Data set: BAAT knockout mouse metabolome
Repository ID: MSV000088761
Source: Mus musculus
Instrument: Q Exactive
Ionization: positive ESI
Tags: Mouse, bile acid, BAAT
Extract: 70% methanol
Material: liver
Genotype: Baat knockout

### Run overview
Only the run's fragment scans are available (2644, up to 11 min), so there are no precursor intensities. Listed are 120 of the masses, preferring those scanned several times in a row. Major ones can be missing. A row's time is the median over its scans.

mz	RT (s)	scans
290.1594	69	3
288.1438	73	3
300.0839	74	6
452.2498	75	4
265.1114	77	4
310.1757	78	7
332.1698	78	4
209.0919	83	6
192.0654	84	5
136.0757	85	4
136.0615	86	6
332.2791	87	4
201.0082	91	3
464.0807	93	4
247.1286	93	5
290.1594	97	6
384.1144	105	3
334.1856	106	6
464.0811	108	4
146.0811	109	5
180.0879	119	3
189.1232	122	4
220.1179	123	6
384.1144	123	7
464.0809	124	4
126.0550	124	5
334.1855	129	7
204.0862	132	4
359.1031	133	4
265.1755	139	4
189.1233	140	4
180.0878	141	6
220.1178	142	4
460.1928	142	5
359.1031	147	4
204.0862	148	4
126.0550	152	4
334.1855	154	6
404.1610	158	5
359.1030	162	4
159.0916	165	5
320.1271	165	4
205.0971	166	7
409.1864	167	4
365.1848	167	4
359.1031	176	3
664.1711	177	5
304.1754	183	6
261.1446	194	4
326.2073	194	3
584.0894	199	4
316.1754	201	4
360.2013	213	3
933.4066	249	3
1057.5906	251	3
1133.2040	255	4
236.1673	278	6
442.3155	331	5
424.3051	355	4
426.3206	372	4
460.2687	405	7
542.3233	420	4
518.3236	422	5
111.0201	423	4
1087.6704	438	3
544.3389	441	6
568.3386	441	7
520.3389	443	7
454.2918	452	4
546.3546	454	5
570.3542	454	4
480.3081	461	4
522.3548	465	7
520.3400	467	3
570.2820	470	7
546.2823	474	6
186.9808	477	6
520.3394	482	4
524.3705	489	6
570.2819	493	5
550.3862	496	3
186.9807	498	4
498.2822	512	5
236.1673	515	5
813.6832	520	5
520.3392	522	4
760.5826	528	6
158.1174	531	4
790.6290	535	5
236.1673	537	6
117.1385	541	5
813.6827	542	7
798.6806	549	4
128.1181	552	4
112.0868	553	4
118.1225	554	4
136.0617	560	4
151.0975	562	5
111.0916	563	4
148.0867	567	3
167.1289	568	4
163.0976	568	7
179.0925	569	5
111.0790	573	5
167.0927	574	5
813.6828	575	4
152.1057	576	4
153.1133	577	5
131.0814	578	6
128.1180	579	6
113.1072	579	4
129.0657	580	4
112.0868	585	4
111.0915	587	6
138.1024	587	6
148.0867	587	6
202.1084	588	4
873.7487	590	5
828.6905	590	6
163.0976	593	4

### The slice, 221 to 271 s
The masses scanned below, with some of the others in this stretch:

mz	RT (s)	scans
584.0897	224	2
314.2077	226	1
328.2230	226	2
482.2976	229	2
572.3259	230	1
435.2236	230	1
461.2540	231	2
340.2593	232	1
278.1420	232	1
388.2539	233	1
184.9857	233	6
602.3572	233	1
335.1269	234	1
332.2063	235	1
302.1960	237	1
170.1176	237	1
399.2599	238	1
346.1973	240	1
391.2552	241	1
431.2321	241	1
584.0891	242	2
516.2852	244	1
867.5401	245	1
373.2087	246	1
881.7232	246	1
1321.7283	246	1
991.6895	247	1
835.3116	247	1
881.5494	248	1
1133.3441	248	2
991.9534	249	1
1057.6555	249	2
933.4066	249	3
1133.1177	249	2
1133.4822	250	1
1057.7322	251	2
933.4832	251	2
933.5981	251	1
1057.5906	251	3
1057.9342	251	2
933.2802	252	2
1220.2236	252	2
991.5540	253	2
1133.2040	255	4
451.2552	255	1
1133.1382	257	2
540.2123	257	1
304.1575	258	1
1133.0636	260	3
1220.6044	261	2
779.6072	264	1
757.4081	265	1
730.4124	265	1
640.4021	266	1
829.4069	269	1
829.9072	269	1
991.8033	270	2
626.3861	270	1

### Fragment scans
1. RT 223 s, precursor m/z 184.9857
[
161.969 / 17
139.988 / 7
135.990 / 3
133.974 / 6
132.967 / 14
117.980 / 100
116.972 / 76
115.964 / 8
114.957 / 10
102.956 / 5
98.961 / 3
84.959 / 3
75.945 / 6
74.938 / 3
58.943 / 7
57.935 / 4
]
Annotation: Likely inorganic or metal-containing ion.

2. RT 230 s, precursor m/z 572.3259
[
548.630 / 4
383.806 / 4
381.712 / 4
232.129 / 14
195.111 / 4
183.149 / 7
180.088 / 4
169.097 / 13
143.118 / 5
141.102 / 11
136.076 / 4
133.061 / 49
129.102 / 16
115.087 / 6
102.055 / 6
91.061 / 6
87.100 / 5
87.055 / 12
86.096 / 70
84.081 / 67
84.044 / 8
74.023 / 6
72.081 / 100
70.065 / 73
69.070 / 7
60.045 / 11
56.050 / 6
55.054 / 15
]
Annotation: Fragments with one fitting formula: 169.097 C8H13N2O2+, 141.102 C7H13N2O+, 129.102 C6H13N2O+, 115.087 C5H11N2O+, 102.055 C4H8NO2+, 87.055 C3H7N2O+, 86.096 C5H12N+, 84.081 C5H10N+, 84.044 C4H6NO+, 74.023 C2H4NO2+, 72.081 C4H10N+, 70.065 C4H8N+, 69.070 C5H9+, 60.045 C2H6NO+, 56.050 C3H6N+, 55.054 C4H7+. Commonly read as 86.096 (leucine or isoleucine immonium), 84.081 (lysine or pipecolate immonium), 70.065 (proline immonium), though other structures fit.

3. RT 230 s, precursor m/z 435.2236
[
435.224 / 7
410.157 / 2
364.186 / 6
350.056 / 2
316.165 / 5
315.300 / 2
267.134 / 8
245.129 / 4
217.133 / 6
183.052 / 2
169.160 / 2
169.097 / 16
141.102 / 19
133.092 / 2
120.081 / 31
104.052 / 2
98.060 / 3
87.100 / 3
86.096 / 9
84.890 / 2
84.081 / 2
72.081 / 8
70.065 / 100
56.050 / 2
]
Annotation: C21H31N4O6+; most likely C21H30N4O6 as [M+H]+. No structure assigned.
Possible structures for C21H30N4O6 [M+H]+ (probability): CC(N)C(=O)N1CCCC1C(=O)NC(Cc1ccccc1)C(=O)NC(C(=O)O)C(C)O (in silico) (21%); not listed (79%)
Peaks: 70.065 C4H8N+; 72.081 C4H10N+; 86.096 C5H12N+; 120.081 C8H10N+; 141.102 C7H13N2O+; 169.097 C8H13N2O2+; 217.133 C13H17N2O+; 267.134 C13H19N2O4+; 316.165 C17H22N3O3+; 364.186 C18H26N3O5+ loss of C3H5NO; 435.224 C21H31N4O6+ (precursor)

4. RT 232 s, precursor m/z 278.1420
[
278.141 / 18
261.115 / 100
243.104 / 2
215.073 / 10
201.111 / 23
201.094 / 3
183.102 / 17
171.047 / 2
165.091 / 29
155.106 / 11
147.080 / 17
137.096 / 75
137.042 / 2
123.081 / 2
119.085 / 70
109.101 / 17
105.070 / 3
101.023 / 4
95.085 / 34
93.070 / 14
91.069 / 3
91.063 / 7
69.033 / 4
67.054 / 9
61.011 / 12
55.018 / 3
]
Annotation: The ion is C12H24NO4S+.
Peaks: 61.011 C2H5S+; 67.054 C5H7+; 93.070 C7H9+; 95.085 C7H11+; 101.023 C4H5O3+; 109.101 C8H13+; 119.085 C9H11+; 137.096 C9H13O+; 147.080 C10H11O+; 155.106 C9H15O2+; 165.091 C10H13O2+; 183.102 C10H15O3+; 201.111 C10H17O4+ loss of C2H7NS; 215.073 C10H15O3S+; 261.115 C12H21O4S+ loss of NH3; 278.141 C12H24NO4S+ (precursor)

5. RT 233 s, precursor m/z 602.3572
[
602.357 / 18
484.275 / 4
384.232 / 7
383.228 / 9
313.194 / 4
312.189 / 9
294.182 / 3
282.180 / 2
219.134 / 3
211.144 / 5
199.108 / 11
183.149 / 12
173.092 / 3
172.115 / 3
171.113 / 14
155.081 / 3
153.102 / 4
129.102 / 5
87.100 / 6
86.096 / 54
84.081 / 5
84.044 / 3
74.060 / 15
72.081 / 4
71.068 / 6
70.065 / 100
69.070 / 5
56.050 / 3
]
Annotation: C27H49N6O9+; most likely C27H48N6O9 as [M+H]+. No structure assigned. The selected precursor is its M+1 isotope peak.

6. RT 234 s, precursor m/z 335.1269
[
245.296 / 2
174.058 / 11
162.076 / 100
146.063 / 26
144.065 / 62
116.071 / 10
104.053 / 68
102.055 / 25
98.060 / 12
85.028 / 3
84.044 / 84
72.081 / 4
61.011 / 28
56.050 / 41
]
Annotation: C13H23N2O6S+; most likely C13H22N2O6S as [M+H]+. No structure assigned.
Possible structures for C13H22N2O6S [M+H]+ (probability): COC(=O)C(CCC(=O)O)NC(=O)C(CCSC)NC(C)=O (in silico) (20%); not listed (80%)
Peaks: 56.050 C3H6N+; 61.011 C2H5S+; 84.044 C4H6NO+; 98.060 C5H8NO+; 102.055 C4H8NO2+; 104.053 C4H10NS+; 116.071 C5H10NO2+; 144.065 C6H10NO3+; 146.063 C6H12NOS+; 162.076 C6H12NO4+; 174.058 C7H12NO2S+

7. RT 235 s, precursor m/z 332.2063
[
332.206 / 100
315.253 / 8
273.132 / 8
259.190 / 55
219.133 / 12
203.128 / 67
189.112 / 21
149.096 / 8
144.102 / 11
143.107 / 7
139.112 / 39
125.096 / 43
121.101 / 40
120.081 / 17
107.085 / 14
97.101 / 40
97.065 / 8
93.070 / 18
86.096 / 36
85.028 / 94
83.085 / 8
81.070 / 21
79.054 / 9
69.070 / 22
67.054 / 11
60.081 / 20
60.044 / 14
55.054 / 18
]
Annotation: CAR 9:1;O2, C16H29NO6, [M+H]+; acylcarnitine by its class-specific fragments.
Peaks: 55.054 C4H7+; 60.044 C2H6NO+; 60.081 C3H10N+; 67.054 C5H7+; 69.070 C5H9+; 79.054 C6H7+; 81.070 C6H9+; 83.085 C6H11+; 85.028 C4H5O2+; 86.096 C5H12N+; 93.070 C7H9+; 97.065 C6H9O+; 97.101 C7H13+; 107.085 C8H11+; 120.081 C8H10N+; 121.101 C9H13+; 125.096 C8H13O+; 139.112 C9H15O+; 143.107 C8H15O2+; 144.102 C7H14NO2+; 149.096 C10H13O+; 189.112 C9H17O4+; 203.128 C10H19O4+; 259.190 C14H27O4+ loss of C2H3NO2; 273.132 C13H21O6+ loss of C3H9N; 332.206 C16H30NO6+ (precursor)

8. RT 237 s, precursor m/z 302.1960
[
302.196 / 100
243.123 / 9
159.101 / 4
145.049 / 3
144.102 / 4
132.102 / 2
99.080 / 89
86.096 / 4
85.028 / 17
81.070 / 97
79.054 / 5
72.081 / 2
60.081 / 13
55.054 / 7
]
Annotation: C15H28NO5+; most likely C15H27NO5 as [M+H]+. No structure assigned.
Peaks: 55.054 C4H7+; 60.081 C3H10N+; 79.054 C6H7+; 81.070 C6H9+; 85.028 C4H5O2+; 86.096 C5H12N+; 99.080 C6H11O+; 159.101 C8H15O3+; 243.123 C12H19O5+ loss of C3H9N; 302.196 C15H28NO5+ (precursor)

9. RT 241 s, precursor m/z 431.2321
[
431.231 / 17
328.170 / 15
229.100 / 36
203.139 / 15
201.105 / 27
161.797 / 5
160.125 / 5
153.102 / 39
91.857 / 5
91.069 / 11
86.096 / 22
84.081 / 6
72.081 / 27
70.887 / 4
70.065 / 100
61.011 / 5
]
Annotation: C19H35N4O5S+; most likely C19H34N4O5S as [M+H]+. No structure assigned.
Peaks: 61.011 C2H5S+; 70.065 C4H8N+; 72.081 C4H10N+; 84.081 C5H10N+; 86.096 C5H12N+; 153.102 C8H13N2O+; 201.105 C9H17N2OS+; 203.139 C9H19N2O3+; 431.231 C19H35N4O5S+ (precursor)

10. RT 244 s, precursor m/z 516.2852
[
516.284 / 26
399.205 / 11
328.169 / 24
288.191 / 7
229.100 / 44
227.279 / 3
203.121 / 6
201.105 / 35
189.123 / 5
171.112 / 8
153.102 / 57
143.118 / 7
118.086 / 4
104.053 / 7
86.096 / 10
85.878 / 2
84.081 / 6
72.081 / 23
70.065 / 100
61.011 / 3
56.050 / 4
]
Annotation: C23H42N5O6S+; most likely C23H41N5O6S as [M+H]+. No structure assigned.
Possible structures for C23H41N5O6S [M+H]+ (probability): CSCCC(NC(=O)C1CCCN1)C(=O)NC(CC(C)C)C(=O)NCC(=O)NC(C(=O)O)C(C)C (in silico) (13%); CCC(C)C(NC(=O)C(CCSC)NC(=O)C1CCCN1)C(=O)NCC(=O)NC(C(=O)O)C(C)C (in silico) (3%); not listed (84%)
Peaks: 70.065 C4H8N+; 72.081 C4H10N+; 84.081 C5H10N+; 86.096 C5H12N+; 104.053 C4H10NS+; 143.118 C7H15N2O+; 153.102 C8H13N2O+; 171.112 C8H15N2O2+; 189.123 C8H17N2O3+; 201.105 C9H17N2OS+; 203.121 C9H19N2OS+; 288.191 C13H26N3O4+; 328.169 C15H26N3O3S+; 399.205 C18H31N4O4S+; 516.284 C23H42N5O6S+ (precursor)

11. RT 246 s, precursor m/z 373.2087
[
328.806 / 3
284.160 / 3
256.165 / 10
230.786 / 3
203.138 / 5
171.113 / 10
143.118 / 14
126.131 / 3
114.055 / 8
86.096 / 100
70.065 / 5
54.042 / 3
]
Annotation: Fragments with one fitting formula: 171.113 C8H15N2O2+, 143.118 C7H15N2O+, 114.055 C5H8NO2+, 86.096 C5H12N+. Commonly read as 86.096 (leucine or isoleucine immonium), though other structures fit.

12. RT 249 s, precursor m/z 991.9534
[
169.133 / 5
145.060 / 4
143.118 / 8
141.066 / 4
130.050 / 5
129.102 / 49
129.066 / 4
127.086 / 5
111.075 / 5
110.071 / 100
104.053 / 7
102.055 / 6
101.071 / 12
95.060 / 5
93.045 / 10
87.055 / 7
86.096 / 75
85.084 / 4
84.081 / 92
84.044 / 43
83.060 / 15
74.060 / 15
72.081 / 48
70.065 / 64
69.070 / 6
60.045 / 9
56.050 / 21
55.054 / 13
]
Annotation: Fragments with one fitting formula: 143.118 C7H15N2O+, 130.050 C5H8NO3+, 129.102 C6H13N2O+, 110.071 C5H8N3+, 102.055 C4H8NO2+, 101.071 C4H9N2O+, 93.045 C5H5N2+, 87.055 C3H7N2O+, 86.096 C5H12N+, 84.081 C5H10N+, 84.044 C4H6NO+, 83.060 C4H7N2+, 74.060 C3H8NO+, 72.081 C4H10N+, 70.065 C4H8N+, 69.070 C5H9+, 60.045 C2H6NO+, 56.050 C3H6N+, 55.054 C4H7+. Commonly read as 110.071 (histidine immonium), 86.096 (leucine or isoleucine immonium), 84.081 (lysine or pipecolate immonium), though other structures fit.

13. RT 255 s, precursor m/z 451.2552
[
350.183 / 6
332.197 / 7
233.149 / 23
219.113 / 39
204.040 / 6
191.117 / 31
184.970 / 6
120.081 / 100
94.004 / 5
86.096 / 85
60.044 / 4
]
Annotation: C22H35N4O6+; most likely C22H34N4O6 as [M+H]+. No structure assigned.
Peaks: 60.044 C2H6NO+; 86.096 C5H12N+; 94.004 C3N3O+; 120.081 C8H10N+; 191.117 C11H15N2O+; 204.040 C9H6N3O3+; 219.113 C12H15N2O2+; 233.149 C10H21N2O4+; 332.197 C18H26N3O3+

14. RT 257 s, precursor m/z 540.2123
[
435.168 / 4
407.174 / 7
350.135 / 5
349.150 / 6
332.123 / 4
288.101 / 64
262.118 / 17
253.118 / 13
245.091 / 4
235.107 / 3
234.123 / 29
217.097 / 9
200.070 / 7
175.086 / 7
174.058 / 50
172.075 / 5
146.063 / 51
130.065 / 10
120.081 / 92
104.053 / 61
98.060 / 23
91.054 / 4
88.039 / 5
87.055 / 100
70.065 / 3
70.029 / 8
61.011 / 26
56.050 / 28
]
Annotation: C23H34N5O8S+; most likely C23H33N5O8S as [M+H]+. No structure assigned.
Possible structures for C23H33N5O8S [M+H]+ (probability): CSCCC(NC(C)=O)C(=O)NC(CC(N)=O)C(=O)NC(Cc1ccccc1)C(=O)NC(CO)C(=O)O (in silico) (23%); not listed (77%)
Peaks: 56.050 C3H6N+; 61.011 C2H5S+; 70.029 C3H4NO+; 87.055 C3H7N2O+; 88.039 C3H6NO2+; 98.060 C5H8NO+; 104.053 C4H10NS+; 120.081 C8H10N+; 130.065 C9H8N+; 146.063 C6H12NOS+; 172.075 C11H10NO+; 174.058 C7H12NO2S+; 175.086 C10H11N2O+; 217.097 C12H13N2O2+; 234.123 C12H16N3O2+; 253.118 C12H17N2O4+; 262.118 C13H16N3O3+; 349.150 C16H21N4O5+; 350.135 C16H20N3O6+

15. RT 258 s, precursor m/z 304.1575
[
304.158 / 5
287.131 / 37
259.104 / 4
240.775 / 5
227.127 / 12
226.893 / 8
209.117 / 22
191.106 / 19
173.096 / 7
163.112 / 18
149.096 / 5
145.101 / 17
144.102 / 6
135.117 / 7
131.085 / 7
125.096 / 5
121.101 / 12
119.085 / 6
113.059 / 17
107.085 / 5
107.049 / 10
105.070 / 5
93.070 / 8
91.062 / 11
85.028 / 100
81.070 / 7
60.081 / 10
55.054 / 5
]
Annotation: Ion formula probably C14H26NO4S+.
Peaks: 55.054 C4H7+; 60.081 C3H10N+; 81.070 C6H9+; 85.028 C4H5O2+; 93.070 C7H9+; 105.070 C8H9+; 107.049 C7H7O+; 107.085 C8H11+; 113.059 C6H9O2+; 119.085 C9H11+; 121.101 C9H13+; 125.096 C8H13O+; 131.085 C10H11+; 135.117 C10H15+; 144.102 C7H14NO2+; 145.101 C11H13+; 149.096 C10H13O+; 163.112 C11H15O+; 173.096 C12H13O+; 191.106 C12H15O2+; 209.117 C12H17O3+; 227.127 C12H19O4+ loss of C2H7NS; 287.131 C14H23O4S+ loss of NH3; 304.158 C14H26NO4S+ (precursor)

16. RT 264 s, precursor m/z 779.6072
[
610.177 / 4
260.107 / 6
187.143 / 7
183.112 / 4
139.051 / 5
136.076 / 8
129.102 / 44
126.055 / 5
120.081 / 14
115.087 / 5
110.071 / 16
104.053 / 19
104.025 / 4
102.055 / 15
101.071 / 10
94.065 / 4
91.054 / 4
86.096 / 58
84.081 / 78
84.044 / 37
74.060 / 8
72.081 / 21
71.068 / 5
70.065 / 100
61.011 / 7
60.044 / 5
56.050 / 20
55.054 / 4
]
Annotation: Fragments with one fitting formula: 136.076 C8H10NO+, 129.102 C6H13N2O+, 120.081 C8H10N+, 110.071 C5H8N3+, 102.055 C4H8NO2+, 101.071 C4H9N2O+, 86.096 C5H12N+, 84.081 C5H10N+, 84.044 C4H6NO+, 74.060 C3H8NO+, 72.081 C4H10N+, 70.065 C4H8N+, 56.050 C3H6N+. Commonly read as 110.071 (histidine immonium), 86.096 (leucine or isoleucine immonium), 84.081 (lysine or pipecolate immonium), though other structures fit.

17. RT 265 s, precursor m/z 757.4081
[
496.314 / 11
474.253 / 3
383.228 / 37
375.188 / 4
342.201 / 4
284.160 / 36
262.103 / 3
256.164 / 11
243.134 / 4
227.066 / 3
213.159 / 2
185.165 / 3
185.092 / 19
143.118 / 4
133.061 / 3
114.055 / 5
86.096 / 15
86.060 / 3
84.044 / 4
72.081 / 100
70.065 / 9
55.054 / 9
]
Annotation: C33H57N8O12+; most likely C33H56N8O12 as [M+H]+. No structure assigned.
Peaks: 55.054 C4H7+; 70.065 C4H8N+; 72.081 C4H10N+; 84.044 C4H6NO+; 86.096 C5H12N+; 114.055 C5H8NO2+; 143.118 C7H15N2O+; 185.092 C8H13N2O3+; 256.164 C12H22N3O3+; 284.160 C13H22N3O4+; 342.201 C16H28N3O5+

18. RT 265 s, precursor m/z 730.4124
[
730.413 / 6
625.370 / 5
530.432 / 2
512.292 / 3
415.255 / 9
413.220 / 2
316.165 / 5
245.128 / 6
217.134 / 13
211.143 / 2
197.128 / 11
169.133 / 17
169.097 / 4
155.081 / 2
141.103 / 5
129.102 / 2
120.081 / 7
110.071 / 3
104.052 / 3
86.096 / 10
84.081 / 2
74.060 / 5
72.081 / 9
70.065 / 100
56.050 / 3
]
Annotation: C36H56N7O9+; most likely C36H55N7O9 as [M+H]+. No structure assigned.
Peaks: 70.065 C4H8N+; 72.081 C4H10N+; 74.060 C3H8NO+; 86.096 C5H12N+; 120.081 C8H10N+; 141.103 C7H13N2O+; 169.133 C9H17N2O+; 197.128 C10H17N2O2+; 217.134 C13H17N2O+; 245.128 C14H17N2O2+; 316.165 C17H22N3O3+; 415.255 C19H35N4O6+; 625.370 C33H49N6O6+; 730.413 C36H56N7O9+ (precursor)

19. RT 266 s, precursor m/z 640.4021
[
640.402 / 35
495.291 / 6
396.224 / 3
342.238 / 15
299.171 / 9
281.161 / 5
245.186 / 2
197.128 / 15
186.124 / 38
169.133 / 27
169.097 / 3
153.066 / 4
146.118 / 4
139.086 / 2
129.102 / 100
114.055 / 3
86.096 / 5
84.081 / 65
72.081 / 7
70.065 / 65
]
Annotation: C30H54N7O8+; most likely C30H53N7O8 as [M+H]+. No structure assigned. Likely class: Polypeptides.
Peaks: 70.065 C4H8N+; 72.081 C4H10N+; 84.081 C5H10N+; 86.096 C5H12N+; 129.102 C6H13N2O+; 146.118 C7H16NO2+; 153.066 C7H9N2O2+; 169.133 C9H17N2O+; 186.124 C8H16N3O2+; 197.128 C10H17N2O2+; 281.161 C13H21N4O3+; 299.171 C13H23N4O4+; 342.238 C17H32N3O4+; 495.291 C23H39N6O6+; 640.402 C30H54N7O8+ (precursor)

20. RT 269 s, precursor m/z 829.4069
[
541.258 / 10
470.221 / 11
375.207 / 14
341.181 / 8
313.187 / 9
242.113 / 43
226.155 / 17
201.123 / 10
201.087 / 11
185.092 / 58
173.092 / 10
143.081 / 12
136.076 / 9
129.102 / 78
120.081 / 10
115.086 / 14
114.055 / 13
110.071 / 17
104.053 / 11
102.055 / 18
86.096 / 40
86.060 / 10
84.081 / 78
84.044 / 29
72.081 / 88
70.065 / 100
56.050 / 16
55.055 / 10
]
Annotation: Fragments with one fitting formula: 173.092 C7H13N2O3+, 143.081 C6H11N2O2+, 136.076 C8H10NO+, 129.102 C6H13N2O+, 120.081 C8H10N+, 115.086 C5H11N2O+, 114.055 C5H8NO2+, 110.071 C5H8N3+, 102.055 C4H8NO2+, 86.096 C5H12N+, 86.060 C4H8NO+, 84.081 C5H10N+, 84.044 C4H6NO+, 72.081 C4H10N+, 70.065 C4H8N+, 56.050 C3H6N+, 55.055 C4H7+. Commonly read as 110.071 (histidine immonium), 86.096 (leucine or isoleucine immonium), 84.081 (lysine or pipecolate immonium), though other structures fit.

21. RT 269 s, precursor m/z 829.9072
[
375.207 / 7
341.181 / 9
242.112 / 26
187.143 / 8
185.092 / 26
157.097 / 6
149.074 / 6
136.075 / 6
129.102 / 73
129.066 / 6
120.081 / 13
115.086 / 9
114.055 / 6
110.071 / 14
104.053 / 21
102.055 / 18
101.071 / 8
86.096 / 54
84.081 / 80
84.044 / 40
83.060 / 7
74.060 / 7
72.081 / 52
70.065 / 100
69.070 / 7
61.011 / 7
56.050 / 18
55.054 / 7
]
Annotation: Fragments with one fitting formula: 136.075 C8H10NO+, 129.102 C6H13N2O+, 129.066 C5H9N2O2+, 120.081 C8H10N+, 115.086 C5H11N2O+, 114.055 C5H8NO2+, 110.071 C5H8N3+, 102.055 C4H8NO2+, 101.071 C4H9N2O+, 86.096 C5H12N+, 84.081 C5H10N+, 84.044 C4H6NO+, 83.060 C4H7N2+, 74.060 C3H8NO+, 72.081 C4H10N+, 70.065 C4H8N+, 69.070 C5H9+, 56.050 C3H6N+, 55.054 C4H7+. Commonly read as 86.096 (leucine or isoleucine immonium), 84.081 (lysine or pipecolate immonium), 84.044 (glutamate or glutamine fragment), though other structures fit.

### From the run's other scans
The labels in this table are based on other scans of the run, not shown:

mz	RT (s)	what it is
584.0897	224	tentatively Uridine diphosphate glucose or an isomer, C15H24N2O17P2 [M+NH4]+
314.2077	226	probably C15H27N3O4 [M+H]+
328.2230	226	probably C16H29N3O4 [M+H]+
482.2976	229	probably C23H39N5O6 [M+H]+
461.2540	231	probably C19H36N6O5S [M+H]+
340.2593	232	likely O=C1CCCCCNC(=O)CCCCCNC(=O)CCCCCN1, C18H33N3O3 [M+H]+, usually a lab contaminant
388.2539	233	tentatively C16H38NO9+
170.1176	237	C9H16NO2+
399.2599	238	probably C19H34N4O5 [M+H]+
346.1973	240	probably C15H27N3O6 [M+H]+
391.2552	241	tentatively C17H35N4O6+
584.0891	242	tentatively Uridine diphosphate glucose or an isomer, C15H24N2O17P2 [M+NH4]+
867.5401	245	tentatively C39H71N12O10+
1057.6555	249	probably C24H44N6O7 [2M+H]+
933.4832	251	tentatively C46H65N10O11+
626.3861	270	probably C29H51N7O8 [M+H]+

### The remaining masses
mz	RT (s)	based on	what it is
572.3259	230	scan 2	unknown
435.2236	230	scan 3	probably C21H30N4O6 [M+H]+
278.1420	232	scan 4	C12H24NO4S+
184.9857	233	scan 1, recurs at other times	probably an inorganic or metal-containing ion (perhaps background, or a peak's tail)
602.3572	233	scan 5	perhaps an isotope peak of C27H49N6O9+
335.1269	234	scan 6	probably C13H22N2O6S [M+H]+
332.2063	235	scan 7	CAR 9:1;O2, C16H29NO6 [M+H]+
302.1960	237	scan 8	probably C15H27NO5 [M+H]+
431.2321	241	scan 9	probably C19H34N4O5S [M+H]+
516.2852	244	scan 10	probably C23H41N5O6S [M+H]+
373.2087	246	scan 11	unknown
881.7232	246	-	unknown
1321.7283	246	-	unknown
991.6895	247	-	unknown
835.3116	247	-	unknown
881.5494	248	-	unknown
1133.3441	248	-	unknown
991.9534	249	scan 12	unknown
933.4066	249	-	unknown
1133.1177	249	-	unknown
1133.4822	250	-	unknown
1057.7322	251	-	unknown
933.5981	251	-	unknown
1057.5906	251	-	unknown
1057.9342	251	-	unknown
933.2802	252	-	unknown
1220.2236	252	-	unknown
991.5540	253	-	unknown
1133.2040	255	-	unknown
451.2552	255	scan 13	probably C22H34N4O6 [M+H]+
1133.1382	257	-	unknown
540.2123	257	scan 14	probably C23H33N5O8S [M+H]+
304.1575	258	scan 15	tentatively C14H26NO4S+
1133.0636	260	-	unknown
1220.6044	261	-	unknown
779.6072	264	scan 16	unknown
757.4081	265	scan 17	probably C33H56N8O12 [M+H]+
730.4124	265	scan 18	probably C36H55N7O9 [M+H]+
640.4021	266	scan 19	probably C30H53N7O8 [M+H]+
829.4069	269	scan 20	unknown
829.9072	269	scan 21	unknown
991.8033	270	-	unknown